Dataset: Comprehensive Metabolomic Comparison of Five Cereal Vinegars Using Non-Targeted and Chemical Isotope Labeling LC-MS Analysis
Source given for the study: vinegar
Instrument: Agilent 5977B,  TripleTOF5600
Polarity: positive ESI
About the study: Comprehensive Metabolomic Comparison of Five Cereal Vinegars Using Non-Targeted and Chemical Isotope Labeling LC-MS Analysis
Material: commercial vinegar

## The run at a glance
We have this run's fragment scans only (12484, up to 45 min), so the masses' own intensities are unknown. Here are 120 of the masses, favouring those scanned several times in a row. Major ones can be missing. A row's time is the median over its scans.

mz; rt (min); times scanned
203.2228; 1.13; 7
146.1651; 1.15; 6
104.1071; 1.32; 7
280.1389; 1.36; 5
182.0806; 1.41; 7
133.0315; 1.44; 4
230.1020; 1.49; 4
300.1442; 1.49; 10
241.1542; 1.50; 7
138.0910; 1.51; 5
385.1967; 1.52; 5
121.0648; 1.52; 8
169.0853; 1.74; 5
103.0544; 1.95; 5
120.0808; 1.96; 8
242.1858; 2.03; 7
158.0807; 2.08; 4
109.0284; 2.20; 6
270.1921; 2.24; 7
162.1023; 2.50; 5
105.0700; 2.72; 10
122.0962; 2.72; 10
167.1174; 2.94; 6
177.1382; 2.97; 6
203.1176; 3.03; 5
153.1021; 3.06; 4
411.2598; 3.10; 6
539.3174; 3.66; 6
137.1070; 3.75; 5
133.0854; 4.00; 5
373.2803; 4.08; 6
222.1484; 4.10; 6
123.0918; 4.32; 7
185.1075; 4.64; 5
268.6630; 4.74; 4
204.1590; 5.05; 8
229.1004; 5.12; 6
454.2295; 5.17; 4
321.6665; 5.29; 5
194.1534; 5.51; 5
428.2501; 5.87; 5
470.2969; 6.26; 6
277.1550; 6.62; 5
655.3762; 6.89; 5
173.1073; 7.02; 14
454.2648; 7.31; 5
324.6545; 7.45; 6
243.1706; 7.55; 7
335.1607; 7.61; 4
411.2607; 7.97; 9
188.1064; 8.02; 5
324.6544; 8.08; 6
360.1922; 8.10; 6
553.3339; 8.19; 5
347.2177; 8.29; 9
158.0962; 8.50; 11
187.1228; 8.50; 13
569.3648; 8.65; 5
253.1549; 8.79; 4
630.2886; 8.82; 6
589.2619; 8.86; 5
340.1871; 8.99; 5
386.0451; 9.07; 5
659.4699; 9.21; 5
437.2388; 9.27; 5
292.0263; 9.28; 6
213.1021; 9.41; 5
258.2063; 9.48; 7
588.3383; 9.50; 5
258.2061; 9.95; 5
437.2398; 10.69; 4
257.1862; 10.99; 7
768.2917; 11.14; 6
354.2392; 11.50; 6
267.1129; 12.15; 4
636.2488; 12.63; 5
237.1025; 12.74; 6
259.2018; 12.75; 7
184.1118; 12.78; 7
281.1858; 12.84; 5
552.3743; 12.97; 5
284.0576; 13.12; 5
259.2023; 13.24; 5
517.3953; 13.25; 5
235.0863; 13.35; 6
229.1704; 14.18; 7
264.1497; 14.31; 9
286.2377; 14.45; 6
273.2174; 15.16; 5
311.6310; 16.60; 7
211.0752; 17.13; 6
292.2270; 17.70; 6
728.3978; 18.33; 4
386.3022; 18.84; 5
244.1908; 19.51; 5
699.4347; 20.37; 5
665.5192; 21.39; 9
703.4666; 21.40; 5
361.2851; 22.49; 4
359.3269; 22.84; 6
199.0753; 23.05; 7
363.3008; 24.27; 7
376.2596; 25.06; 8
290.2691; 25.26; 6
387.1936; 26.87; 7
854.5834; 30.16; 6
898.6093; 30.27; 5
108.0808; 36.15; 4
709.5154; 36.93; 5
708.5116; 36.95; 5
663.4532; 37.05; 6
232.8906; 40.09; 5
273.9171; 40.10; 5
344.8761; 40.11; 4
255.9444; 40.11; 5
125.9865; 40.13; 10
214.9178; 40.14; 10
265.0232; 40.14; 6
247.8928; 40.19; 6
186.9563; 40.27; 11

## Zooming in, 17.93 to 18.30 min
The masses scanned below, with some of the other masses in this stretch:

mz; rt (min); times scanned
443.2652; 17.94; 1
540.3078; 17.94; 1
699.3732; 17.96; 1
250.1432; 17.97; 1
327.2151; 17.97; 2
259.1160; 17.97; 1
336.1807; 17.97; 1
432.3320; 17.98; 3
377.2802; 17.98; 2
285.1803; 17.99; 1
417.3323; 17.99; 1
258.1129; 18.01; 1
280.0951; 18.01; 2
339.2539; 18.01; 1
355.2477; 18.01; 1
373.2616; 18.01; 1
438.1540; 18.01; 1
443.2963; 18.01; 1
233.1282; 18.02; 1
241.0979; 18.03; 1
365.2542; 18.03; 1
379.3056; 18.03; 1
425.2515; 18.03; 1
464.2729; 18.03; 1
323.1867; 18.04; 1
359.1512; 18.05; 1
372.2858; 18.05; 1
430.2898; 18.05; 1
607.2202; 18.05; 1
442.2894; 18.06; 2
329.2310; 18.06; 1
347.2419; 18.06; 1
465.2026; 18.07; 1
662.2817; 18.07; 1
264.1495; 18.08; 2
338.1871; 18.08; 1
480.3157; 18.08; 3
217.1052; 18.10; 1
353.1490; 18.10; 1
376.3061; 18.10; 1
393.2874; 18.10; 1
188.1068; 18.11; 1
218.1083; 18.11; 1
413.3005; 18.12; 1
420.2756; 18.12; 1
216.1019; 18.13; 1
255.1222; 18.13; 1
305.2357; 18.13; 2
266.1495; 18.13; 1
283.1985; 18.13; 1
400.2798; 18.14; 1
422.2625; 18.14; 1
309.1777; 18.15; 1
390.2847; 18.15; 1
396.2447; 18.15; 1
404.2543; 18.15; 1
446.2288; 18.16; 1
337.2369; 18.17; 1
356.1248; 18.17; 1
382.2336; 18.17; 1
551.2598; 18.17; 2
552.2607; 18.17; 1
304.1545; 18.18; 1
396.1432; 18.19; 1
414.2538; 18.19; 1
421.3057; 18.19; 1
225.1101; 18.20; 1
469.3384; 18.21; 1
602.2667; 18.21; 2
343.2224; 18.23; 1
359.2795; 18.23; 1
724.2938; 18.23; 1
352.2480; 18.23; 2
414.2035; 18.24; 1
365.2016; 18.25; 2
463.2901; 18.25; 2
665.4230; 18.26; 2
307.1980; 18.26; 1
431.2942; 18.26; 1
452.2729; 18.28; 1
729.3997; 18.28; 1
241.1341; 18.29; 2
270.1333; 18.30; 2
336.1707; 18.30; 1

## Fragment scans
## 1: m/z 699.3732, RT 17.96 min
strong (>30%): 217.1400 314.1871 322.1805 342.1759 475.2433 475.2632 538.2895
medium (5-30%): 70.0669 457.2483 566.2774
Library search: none. Formula candidates: C41H49F2N4O4+, score 0.34; C38H50F3N4O5+, score 0.34.

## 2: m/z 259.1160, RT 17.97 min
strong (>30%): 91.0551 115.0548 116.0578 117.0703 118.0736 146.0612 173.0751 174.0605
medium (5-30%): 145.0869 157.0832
Tentative composition C15H16NO3+. What was isolated is the M+1 isotope of that ion.

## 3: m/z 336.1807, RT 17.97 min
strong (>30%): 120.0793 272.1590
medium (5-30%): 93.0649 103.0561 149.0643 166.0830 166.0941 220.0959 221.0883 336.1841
The ion is C18H26NO5+. This scan alone may not settle the call.

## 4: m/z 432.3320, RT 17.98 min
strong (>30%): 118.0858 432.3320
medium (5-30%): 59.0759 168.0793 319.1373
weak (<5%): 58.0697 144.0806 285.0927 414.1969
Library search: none. Formula candidates: C23H46NO6+, score 0.44. By mass alone: 118.0858 C5H12NO2+.

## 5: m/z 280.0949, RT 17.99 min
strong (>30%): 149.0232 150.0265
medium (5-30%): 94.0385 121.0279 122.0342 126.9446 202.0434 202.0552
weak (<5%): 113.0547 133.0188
The ion is C15H15NNaO3+. Another ion of the same compound would help confirm this.

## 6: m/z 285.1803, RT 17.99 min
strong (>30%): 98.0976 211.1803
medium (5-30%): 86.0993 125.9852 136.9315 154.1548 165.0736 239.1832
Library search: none. Formula candidates: C14H25N2O4+, score 0.24. Mass differences fit C2H2O3 to 211.1803. By mass alone: 98.0976 C6H12N+.

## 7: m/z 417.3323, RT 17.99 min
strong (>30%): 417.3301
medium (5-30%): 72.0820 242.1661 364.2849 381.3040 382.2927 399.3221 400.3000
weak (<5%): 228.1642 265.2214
Tentative composition C22H45N2O5+.

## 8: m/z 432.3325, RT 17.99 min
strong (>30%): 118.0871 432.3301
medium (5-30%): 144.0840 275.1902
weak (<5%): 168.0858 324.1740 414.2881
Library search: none. Formula candidates: C23H46NO6+, score 0.38. By mass alone: 118.0871 C5H12NO2+.

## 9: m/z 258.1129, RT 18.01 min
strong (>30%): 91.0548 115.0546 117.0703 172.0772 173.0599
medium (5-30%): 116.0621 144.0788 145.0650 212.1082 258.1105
The ion is C15H16NO3+. (p = 0.96).
Peak formulas, by exact mass:
- 258.1105 = C15H16NO3+ (precursor)
- 212.1082 = C14H14NO+
- 173.0599 = C11H9O2+
- 145.0650 = C10H9O+
- 117.0703 = C9H9+
- 116.0621 = C9H8+•
- 115.0546 = C9H7+
- 91.0548 = C7H7+

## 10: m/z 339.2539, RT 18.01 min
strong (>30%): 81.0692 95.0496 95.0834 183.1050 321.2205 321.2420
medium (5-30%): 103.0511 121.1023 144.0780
Tentative composition C20H35O4+. (p = 0.69).
Peak formulas, by exact mass:
- 321.2420 = C20H33O3+
- 121.1023 = C9H13+
- 95.0496 = C6H7O+
- 81.0692 = C6H9+

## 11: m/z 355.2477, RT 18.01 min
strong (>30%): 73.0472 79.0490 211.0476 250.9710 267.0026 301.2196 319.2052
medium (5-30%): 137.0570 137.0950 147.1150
Tentative composition C20H35O5+. Some main peaks are unassigned, so the spectrum may be mixed.

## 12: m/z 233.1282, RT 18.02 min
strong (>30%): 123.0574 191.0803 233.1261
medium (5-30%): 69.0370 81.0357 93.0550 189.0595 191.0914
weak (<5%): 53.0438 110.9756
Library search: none. No formula scored well. Mass differences fit C3H6 to 191.0803.

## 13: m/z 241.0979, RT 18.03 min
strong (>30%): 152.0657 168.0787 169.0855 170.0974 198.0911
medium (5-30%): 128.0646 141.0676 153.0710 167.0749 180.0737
Ion C14H13N2O2+, likely [M+H]+ of C14H12N2O2; structure open. Some main peaks are unassigned, so the spectrum may be mixed.

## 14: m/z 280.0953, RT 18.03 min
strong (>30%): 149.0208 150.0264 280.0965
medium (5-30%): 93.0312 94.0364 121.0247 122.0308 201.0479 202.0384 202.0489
The ion is C15H15NNaO3+. Another ion of the same compound would help confirm this.

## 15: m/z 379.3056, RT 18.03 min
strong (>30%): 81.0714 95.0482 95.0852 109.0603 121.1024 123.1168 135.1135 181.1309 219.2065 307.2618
Tentative composition C20H43O6+. This spectrum alone may not be enough to confirm it.

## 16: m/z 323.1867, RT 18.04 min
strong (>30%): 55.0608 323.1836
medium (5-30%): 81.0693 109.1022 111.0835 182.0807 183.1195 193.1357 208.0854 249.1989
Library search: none. No formula scored well. By mass alone: 109.1022 C8H13+.

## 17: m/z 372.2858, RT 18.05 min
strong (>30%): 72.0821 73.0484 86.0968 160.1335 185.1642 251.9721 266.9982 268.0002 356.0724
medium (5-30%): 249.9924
Ion C19H38N3O4+, likely [M+H]+ of C19H37N3O4; structure open. Some main peaks are unassigned, so the spectrum may be mixed.

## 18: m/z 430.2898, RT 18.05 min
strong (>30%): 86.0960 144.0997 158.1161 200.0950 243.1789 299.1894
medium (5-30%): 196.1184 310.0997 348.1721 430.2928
Ion C21H40N3O6+, likely [M+H]+ of C21H39N3O6; structure open. This scan alone may not settle the call. (p = 0.76).
Peak formulas, by exact mass:
- 430.2928 = C21H40N3O6+ (precursor)
- 299.1894 = C19H25NO2+•
- 200.0950 = C12H12N2O+•
- 196.1184 = C7H18NO5+
- 86.0960 = C5H12N+

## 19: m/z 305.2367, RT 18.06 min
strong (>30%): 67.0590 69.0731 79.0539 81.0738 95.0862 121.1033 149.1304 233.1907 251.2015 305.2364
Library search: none. No formula scored well. By mass alone: 95.0862 C7H11+, 79.0539 C6H7+.

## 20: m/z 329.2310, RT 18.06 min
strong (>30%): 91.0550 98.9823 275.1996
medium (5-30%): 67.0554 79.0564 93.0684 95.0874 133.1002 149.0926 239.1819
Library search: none. No formula scored well. Mass differences fit 3 H2O to 275.1996. By mass alone: 91.0550 C7H7+, 67.0554 C5H7+.

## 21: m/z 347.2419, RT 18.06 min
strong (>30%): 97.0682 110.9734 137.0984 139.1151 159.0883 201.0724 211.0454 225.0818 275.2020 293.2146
Tentative composition C18H35O6+. This scan alone may not settle the call. Some main peaks are unassigned, so the spectrum may be mixed.

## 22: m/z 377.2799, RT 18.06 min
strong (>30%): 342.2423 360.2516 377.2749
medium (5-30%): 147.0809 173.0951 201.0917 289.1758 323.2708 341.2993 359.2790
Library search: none. Formula candidates: C22H37N2O3+, score 0.91. The first would be C22H36N2O3 as [M+H]+. Assuming C22H37N2O3+: fragments: 360.2516 C22H34NO3+, 342.2423 C22H32NO2+, 323.2708 C19H35N2O2+, 201.0917 C13H13O2+, 173.0951 C12H13O+, 147.0809 C10H11O+. Mass differences fit H2O + NH3 to 342.2423.

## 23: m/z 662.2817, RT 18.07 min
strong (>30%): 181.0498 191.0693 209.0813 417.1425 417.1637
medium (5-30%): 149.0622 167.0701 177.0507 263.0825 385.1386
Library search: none. No formula scored well.

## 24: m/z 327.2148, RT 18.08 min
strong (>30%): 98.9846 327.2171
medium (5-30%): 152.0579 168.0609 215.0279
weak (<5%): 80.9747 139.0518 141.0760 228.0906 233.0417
Tentative composition C18H31O5+. This spectrum alone may not be enough to confirm it.

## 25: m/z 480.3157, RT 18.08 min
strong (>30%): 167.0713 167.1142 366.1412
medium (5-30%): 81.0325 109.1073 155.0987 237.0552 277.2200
Tentative composition C23H46NO9+. This scan alone may not settle the call.

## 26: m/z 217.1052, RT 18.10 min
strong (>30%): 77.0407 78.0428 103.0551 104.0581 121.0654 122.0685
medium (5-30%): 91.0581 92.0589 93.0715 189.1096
The ion is C13H14NO2+. What was isolated is the M+1 isotope of that ion.

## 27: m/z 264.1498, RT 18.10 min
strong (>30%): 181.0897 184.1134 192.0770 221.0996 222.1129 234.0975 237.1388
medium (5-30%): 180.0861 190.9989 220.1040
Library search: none. No formula scored well. Mass differences fit HCN to 237.1388.

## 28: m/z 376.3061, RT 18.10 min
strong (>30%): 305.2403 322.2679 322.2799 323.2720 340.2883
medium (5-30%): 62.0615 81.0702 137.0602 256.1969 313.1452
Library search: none. No formula scored well. By mass alone: 81.0702 C6H9+.

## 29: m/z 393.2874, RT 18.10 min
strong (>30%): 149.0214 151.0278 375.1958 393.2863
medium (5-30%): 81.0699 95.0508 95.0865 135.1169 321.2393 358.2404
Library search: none. No formula scored well. By mass alone: 135.1169 C10H15+, 95.0865 C7H11+, 81.0699 C6H9+.

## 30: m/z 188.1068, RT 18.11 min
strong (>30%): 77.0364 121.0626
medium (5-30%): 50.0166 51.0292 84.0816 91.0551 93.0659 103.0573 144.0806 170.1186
Ion C12H14NO+, likely [M+H]+ of C12H13NO; structure open. Some main peaks are unassigned, so the spectrum may be mixed.

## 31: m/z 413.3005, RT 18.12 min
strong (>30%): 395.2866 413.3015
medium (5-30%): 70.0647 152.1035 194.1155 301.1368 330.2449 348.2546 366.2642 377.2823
Tentative composition C22H41N2O5+.

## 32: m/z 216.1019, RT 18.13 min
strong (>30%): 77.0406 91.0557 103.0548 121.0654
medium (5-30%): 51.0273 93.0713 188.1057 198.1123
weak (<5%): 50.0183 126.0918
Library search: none. No formula scored well. By mass alone: 121.0654 C8H9O+, 103.0548 C8H7+.

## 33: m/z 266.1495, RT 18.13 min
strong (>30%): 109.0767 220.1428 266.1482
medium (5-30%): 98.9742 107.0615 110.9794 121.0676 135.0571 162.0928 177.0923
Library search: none. Formula candidates: C13H20N3O3+, score 0.41. By mass alone: 109.0767 C6H9N2+.

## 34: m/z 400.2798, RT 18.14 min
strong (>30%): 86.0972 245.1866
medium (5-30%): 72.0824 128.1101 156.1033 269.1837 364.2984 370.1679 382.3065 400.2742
Ion C20H38N3O5+, likely [M+H]+ of C20H37N3O5; structure open. (p = 0.94).
Structure candidates for C20H37N3O5 [M+H]+, most likely first:
- CCCCC(NC(=O)C(CC(C)C)NC(=O)C(CC(C)C)NC(C)=O)C(=O)O 38%
- CCCCC(NC(=O)C(CCCC)NC(=O)C(CCCC)NC(C)=O)C(=O)O 5%
- something else 57%
Peak formulas, by exact mass:
- 245.1866 = C12H25N2O3+
- 86.0972 = C5H12N+

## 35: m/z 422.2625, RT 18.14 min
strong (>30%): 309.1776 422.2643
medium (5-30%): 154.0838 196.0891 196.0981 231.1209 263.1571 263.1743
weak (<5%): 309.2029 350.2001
Comes out with scan 34, and together they fit one molecule, C20H37N3O5, as [M+H]+ there and [M+Na]+ here. The ion is then C20H37N3NaO5+.
Peak formulas, by exact mass:
- 422.2643 = C20H37N3NaO5+ (precursor)
- 309.2029 = C16H30NaO4+
- 309.1776 = C14H26N2NaO4+
- 231.1209 = C9H20NaO5+
- 196.0981 = C10H14NO3+
- 196.0891 = C14H12O+•
- 154.0838 = C6H13NNaO2+

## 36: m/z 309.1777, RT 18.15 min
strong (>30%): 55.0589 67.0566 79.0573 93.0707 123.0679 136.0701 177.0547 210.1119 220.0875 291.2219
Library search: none. No formula scored well. By mass alone: 93.0707 C7H9+.

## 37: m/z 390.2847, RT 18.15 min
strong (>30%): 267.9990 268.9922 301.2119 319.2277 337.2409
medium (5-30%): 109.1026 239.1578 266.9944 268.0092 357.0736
Tentative composition C20H40NO6+. Some main peaks are unassigned, so the spectrum may be mixed.

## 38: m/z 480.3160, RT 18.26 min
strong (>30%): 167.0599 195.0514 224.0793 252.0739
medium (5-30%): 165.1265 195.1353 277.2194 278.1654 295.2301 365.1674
Tentative composition C23H46NO9+. This spectrum alone may not be enough to confirm it. Some main peaks are unassigned, so the spectrum may be mixed.

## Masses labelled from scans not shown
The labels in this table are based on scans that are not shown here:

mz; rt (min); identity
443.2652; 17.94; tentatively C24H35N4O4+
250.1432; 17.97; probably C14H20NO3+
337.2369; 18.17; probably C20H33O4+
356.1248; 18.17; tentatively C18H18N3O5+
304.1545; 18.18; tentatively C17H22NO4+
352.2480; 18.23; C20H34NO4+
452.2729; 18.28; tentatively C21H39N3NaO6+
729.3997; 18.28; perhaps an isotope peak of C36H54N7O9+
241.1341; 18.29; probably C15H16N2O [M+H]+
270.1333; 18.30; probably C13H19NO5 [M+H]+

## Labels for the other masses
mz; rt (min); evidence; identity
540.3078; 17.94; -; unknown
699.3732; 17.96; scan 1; unknown
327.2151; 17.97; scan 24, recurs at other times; tentatively C18H31O5+ (perhaps background, or a peak's tail)
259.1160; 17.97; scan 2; perhaps an isotope peak of C15H16NO3+
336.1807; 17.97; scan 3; probably C18H26NO5+
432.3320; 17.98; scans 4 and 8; unknown
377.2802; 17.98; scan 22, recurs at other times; unknown (perhaps background, or a peak's tail)
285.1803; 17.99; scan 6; unknown
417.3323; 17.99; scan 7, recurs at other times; tentatively C22H45N2O5+ (perhaps background, or a peak's tail)
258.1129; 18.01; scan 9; C15H16NO3+
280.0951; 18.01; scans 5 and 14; probably C15H15NNaO3+
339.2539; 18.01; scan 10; tentatively C20H35O4+
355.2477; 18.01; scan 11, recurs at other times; tentatively C20H35O5+ (the spectrum may be mixed) (perhaps background, or a peak's tail)
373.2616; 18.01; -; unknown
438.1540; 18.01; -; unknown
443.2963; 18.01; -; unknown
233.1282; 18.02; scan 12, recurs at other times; unknown (perhaps background, or a peak's tail)
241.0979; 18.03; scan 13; probably C14H12N2O2 [M+H]+ (the spectrum may be mixed)
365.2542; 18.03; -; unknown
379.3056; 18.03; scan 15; tentatively C20H43O6+
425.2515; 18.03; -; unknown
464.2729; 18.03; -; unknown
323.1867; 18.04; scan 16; unknown
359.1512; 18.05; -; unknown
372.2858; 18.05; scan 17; probably C19H37N3O4 [M+H]+ (the spectrum may be mixed)
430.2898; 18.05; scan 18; probably C21H39N3O6 [M+H]+
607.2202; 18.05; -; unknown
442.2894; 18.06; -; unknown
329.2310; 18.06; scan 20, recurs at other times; unknown (perhaps background, or a peak's tail)
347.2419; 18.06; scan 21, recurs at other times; tentatively C18H35O6+ (the spectrum may be mixed) (perhaps background, or a peak's tail)
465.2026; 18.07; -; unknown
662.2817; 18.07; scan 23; unknown
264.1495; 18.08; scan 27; unknown
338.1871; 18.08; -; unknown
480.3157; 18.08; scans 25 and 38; tentatively C23H46NO9+
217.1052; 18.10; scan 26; perhaps an isotope peak of C13H14NO2+
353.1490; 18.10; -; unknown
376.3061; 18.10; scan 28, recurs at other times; unknown (perhaps background, or a peak's tail)
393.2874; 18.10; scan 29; unknown
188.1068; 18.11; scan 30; probably C12H13NO [M+H]+ (the spectrum may be mixed)
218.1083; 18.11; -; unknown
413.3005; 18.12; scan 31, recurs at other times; tentatively C22H41N2O5+ (perhaps background, or a peak's tail)
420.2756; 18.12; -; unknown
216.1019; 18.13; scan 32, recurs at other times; unknown (perhaps background, or a peak's tail)
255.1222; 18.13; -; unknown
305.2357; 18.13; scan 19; unknown
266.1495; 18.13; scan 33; unknown
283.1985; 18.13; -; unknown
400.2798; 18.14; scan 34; probably C20H37N3O5 [M+H]+
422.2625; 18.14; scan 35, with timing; probably [M+Na]+ of the molecule that gives 400.2798 (C20H37N3O5)
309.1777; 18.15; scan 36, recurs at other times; unknown (perhaps background, or a peak's tail)
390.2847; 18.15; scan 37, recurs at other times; tentatively C20H40NO6+ (the spectrum may be mixed) (perhaps background, or a peak's tail)
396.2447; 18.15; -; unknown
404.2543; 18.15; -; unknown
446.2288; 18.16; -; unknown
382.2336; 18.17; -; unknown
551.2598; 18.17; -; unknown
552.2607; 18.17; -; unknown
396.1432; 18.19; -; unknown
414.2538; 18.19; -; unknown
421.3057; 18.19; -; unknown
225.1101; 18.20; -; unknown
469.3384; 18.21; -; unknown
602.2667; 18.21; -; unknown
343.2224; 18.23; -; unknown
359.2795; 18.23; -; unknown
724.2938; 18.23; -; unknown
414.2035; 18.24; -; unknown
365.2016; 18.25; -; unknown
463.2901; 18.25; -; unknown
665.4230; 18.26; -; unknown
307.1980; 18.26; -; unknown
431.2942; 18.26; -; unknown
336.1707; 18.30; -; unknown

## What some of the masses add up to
- At 18.14 min, 2 masses probably come from one molecule, C20H37N3O5: 400.2798 [M+H]+ and 422.2625 [M+Na]+.